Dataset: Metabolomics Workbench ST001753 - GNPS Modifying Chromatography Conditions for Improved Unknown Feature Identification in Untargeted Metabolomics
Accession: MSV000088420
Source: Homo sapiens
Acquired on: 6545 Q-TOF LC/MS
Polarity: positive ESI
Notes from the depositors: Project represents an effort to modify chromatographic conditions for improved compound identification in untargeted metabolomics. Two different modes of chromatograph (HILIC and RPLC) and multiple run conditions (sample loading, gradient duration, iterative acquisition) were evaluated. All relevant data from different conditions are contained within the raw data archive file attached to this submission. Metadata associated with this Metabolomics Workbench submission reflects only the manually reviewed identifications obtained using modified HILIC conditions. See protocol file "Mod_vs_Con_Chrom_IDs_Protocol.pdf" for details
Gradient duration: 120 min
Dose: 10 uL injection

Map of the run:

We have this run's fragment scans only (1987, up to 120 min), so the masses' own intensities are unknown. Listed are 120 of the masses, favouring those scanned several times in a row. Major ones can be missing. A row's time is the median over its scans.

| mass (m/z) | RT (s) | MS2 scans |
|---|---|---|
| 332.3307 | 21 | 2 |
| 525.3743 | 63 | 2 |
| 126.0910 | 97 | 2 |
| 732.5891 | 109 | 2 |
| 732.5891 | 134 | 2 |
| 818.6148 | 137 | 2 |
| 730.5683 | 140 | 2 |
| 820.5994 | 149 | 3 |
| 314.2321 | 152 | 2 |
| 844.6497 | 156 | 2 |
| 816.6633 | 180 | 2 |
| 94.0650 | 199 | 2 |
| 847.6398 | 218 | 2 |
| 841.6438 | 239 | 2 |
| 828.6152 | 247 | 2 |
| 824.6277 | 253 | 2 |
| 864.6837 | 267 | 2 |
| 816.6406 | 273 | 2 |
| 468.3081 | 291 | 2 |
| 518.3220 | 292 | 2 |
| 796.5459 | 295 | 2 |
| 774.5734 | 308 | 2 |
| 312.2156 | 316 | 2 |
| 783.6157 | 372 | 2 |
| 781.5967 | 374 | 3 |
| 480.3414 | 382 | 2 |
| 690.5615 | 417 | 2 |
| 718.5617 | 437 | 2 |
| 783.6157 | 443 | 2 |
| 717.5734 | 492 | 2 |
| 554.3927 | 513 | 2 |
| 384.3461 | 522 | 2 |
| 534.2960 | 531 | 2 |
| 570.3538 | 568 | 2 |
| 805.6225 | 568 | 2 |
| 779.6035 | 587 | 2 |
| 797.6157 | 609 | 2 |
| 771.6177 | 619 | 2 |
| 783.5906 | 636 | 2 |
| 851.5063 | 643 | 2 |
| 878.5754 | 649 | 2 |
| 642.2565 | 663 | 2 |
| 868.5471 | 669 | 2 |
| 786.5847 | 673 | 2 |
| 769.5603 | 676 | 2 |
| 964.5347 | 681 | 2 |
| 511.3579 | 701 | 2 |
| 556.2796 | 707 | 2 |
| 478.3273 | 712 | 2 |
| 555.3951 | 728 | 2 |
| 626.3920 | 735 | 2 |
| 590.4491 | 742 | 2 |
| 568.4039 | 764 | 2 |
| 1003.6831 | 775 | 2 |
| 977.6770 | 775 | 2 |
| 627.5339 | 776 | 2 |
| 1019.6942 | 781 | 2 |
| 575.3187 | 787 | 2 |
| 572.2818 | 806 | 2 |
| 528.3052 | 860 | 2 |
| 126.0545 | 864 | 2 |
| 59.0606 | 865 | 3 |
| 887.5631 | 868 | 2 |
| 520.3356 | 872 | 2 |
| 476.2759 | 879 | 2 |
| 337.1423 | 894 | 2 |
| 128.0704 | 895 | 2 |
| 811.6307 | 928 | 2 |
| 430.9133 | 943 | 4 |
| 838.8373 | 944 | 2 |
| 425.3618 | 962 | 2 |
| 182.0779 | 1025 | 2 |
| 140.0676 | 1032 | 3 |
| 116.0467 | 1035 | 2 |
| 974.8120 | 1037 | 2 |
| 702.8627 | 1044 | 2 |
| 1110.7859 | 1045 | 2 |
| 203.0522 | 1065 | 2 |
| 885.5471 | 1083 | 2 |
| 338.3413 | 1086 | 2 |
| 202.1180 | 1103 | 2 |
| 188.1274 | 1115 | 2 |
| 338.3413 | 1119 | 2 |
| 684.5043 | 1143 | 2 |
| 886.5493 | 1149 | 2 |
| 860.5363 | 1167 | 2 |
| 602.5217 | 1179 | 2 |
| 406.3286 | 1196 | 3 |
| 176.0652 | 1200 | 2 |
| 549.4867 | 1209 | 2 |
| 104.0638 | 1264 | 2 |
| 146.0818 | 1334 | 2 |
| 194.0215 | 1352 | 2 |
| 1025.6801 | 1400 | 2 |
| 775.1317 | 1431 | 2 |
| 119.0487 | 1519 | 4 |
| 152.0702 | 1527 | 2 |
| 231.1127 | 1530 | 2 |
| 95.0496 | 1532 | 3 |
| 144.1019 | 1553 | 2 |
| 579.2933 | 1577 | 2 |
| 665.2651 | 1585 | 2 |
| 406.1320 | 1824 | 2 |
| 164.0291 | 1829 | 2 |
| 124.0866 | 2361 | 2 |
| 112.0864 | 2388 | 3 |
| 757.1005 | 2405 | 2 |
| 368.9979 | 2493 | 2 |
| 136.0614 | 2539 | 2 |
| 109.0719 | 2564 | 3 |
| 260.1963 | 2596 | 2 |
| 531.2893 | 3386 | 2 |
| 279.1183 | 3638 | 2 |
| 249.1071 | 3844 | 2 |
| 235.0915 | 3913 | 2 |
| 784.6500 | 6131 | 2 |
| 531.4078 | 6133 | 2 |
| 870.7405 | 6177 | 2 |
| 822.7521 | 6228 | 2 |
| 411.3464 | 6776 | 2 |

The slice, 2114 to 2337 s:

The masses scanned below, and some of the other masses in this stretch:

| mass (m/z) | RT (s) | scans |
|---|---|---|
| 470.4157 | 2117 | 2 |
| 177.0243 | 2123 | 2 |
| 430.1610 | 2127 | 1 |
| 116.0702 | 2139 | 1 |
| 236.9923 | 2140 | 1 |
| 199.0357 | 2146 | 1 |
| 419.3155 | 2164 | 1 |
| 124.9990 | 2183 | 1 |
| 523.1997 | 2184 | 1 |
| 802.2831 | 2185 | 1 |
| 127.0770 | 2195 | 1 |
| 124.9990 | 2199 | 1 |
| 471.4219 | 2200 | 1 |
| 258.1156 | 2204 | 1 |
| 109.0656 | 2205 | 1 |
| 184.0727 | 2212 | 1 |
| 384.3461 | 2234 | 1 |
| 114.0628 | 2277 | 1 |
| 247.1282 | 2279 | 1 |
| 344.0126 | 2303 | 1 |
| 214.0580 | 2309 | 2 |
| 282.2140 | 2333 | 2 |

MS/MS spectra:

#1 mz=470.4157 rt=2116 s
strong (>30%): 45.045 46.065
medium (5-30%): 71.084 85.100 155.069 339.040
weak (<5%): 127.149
Small ions: 85.100 C6H13+, 46.065 C2H8N+.

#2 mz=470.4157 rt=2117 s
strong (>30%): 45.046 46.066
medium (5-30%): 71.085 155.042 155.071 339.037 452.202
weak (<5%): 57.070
Small ions: 71.085 C5H11+, 46.066 C2H8N+.

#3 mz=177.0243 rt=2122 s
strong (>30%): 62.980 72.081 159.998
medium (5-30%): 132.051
Ion C6H10ClN2S+, likely [M+H]+ of C6H9ClN2S; structure open.
Assigned peaks:
  72.081 C4H10N+
  159.998 C6H7ClNS+

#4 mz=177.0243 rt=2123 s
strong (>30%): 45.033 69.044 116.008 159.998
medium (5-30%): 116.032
Ion C6H10ClN2S+, likely [M+H]+ of C6H9ClN2S; structure open. A better scan would help confirm this.
Assigned peaks:
  69.044 C3H5N2+
  159.998 C6H7ClNS+

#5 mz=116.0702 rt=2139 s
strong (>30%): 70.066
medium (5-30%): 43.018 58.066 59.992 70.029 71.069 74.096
Likely Proline, O=C(O)C1CCCN1 (C5H9NO2, [M+H]+). Likely class: Carboxylic acids and derivatives.
Structure candidates for C5H9NO2 [M+H]+, most likely first:
  Proline, O=C(O)C1CCCN1: 0.79
  none of these: 0.21
Assigned peaks:
  43.018 C2H3O+
  70.029 C3H4NO+
  70.066 C4H8N+ pyrrolinium (proline/pyrrolidine immonium)

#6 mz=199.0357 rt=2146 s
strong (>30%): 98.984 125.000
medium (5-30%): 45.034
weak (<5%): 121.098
Best ion formula, uncertain: C5H12O6P+.
Assigned peaks:
  45.034 C2H5O+
  98.984 H4O4P+
  125.000 C2H6O4P+

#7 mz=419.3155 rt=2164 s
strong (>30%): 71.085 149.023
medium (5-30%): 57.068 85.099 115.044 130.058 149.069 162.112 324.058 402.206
Best ion formula, uncertain: C26H43O4+. The call may need more than this one scan.
Assigned peaks:
  71.085 C5H11+
  149.023 C8H5O3+

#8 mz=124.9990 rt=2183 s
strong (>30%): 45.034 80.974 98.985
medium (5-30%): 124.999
Ion C2H6O4P+, likely [M+H]+ of C2H5O4P; structure open.
Structure candidates, most likely first:
  O=P1(O)OCCO1 as [M+H]+: 0.39
  2-Hydroxyethyl phosphate, O=P(O)(O)OCCO as [M+H-H2O]+: 0.08
  none of these: 0.53
Assigned peaks:
  45.034 C2H5O+
  80.974 H2O3P+
  98.985 H4O4P+
  124.999 C2H6O4P+ precursor

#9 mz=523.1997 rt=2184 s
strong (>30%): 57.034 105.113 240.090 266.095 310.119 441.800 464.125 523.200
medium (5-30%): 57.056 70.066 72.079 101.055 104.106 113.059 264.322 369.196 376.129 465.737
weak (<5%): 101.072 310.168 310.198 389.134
Precursor loses C3H9N to 464.125. Small ions: 105.113 C3H13N4+, 104.106 C5H14NO+, 101.072 C4H9N2O+, 70.066 C4H8N+, 57.034 C3H5O+. Often a marker: 104.106 (choline), 70.066 (proline immonium); isomers are possible.

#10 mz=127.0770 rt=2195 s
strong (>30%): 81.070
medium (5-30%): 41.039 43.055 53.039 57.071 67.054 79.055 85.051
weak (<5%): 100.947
Small ions: 81.070 C6H9+, 79.055 C6H7+, 67.054 C5H7+, 53.039 C4H5+, 43.055 C3H7+, 41.039 C3H5+.

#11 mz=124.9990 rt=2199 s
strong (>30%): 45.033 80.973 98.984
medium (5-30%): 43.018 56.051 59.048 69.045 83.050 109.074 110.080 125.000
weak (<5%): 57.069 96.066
Best ion formula, uncertain: C2H6O4P+. The call may need more than this one scan.
Structure candidates, most likely first:
  O=P1(O)OCCO1 as [M+H]+: 0.28
  2-Hydroxyethyl phosphate, O=P(O)(O)OCCO as [M+H-H2O]+: 0.06
  none of these: 0.66
Assigned peaks:
  43.018 C2H3O+
  45.033 C2H5O+
  80.973 H2O3P+
  98.984 H4O4P+
  125.000 C2H6O4P+ precursor

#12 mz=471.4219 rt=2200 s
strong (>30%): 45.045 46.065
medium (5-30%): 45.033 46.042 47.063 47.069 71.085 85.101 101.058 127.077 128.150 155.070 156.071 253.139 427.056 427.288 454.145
Small ions: 85.101 C6H13+, 71.085 C5H11+, 46.065 C2H8N+, 45.033 C2H5O+.

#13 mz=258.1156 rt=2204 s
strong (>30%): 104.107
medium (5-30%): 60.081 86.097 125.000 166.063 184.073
Small ions: 104.107 C5H14NO+, 86.097 C5H12N+, 60.081 C3H10N+. Often a marker: 104.107 (choline); isomers are possible. Tentative formulas, best first: C12H20NO3S+ 0.33.

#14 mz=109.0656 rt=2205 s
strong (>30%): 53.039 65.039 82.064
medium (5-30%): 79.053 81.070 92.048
Small ions: 81.070 C6H9+, 65.039 C5H5+, 53.039 C4H5+.

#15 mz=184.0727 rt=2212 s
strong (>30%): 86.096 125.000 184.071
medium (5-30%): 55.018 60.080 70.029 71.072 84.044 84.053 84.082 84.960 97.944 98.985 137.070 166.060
The ion is C5H15NO4P+. Likely class: Organic phosphoric acids and derivatives.
Assigned peaks:
  55.018 C3H3O+
  60.080 C3H10N+
  70.029 C3H4NO+
  84.044 C4H6NO+
  84.082 C5H10N+
  86.096 C5H12N+
  98.985 H4O4P+
  125.000 C2H6O4P+
  184.071 C5H15NO4P+ precursor

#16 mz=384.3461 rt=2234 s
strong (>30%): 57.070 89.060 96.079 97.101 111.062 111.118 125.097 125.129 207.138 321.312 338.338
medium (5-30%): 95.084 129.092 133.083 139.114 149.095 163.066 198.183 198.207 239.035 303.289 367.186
The ion is C23H46NO3+.

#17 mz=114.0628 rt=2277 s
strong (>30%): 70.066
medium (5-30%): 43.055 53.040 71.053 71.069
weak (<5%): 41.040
No annotation.

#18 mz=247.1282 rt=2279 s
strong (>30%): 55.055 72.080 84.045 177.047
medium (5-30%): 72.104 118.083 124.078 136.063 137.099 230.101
Ion C10H19N2O5+, likely [M+H]+ of C10H18N2O5; structure open. Likely class: Carboxylic acids and derivatives.
Structure candidates for C10H18N2O5 [M+H]+, most likely first:
  gamma-glutamylvaline, CC(C)C(NC(=O)CCC(N)C(=O)O)C(=O)O: 0.14
  H-glu-val-oh, CC(C)C(NC(=O)C(N)CCC(=O)O)C(=O)O: 0.11
  none of these: 0.75
Assigned peaks:
  55.055 C4H7+
  72.080 C4H10N+
  84.045 C4H6NO+
  136.063 C7H8N2O+•
  230.101 C10H16NO5+

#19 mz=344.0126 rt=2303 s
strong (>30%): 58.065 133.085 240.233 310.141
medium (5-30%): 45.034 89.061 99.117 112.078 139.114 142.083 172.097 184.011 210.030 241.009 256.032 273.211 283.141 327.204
Small ions: 99.117 C7H15+, 58.065 C3H8N+, 45.034 C2H5O+.

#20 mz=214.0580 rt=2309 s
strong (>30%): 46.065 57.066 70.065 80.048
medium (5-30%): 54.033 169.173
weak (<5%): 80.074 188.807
Small ions: 46.065 C2H8N+.

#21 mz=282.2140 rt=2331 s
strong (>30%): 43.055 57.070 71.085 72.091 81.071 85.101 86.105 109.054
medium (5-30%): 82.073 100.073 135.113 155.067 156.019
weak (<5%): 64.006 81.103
Small ions: 85.101 C6H13+, 81.071 C6H9+, 71.085 C5H11+, 57.070 C4H9+, 43.055 C3H7+.

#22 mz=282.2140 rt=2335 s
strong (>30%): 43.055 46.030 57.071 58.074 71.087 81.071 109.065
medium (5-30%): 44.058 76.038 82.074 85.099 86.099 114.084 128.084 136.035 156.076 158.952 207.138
Small ions: 57.071 C4H9+.

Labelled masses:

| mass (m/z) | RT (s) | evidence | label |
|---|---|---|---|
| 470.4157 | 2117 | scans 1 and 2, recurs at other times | unassigned (perhaps background, or a peak's tail) |
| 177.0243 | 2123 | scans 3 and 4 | probably C6H9ClN2S [M+H]+ |
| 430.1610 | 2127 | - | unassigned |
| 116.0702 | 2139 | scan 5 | likely Proline, C5H9NO2 [M+H]+ |
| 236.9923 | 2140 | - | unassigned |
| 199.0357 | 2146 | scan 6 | tentatively C5H12O6P+ |
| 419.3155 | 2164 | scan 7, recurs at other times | tentatively C26H43O4+ (perhaps background, or a peak's tail) |
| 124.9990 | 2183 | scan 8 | probably C2H5O4P [M+H]+ |
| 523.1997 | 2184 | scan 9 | unassigned |
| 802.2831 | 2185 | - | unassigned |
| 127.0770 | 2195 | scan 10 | unassigned |
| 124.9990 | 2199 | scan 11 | tentatively C2H6O4P+ |
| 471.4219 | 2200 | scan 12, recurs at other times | unassigned (perhaps background, or a peak's tail) |
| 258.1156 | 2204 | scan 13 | unassigned |
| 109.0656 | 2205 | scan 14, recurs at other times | unassigned (perhaps background, or a peak's tail) |
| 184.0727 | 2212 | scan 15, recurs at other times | C5H15NO4P+ (perhaps background, or a peak's tail) |
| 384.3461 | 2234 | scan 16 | probably C23H46NO3+ |
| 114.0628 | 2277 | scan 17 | unassigned |
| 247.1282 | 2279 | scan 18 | probably C10H18N2O5 [M+H]+ |
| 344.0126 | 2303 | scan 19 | unassigned |
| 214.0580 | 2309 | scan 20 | unassigned |
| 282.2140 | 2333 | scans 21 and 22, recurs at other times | unassigned (perhaps background, or a peak's tail) |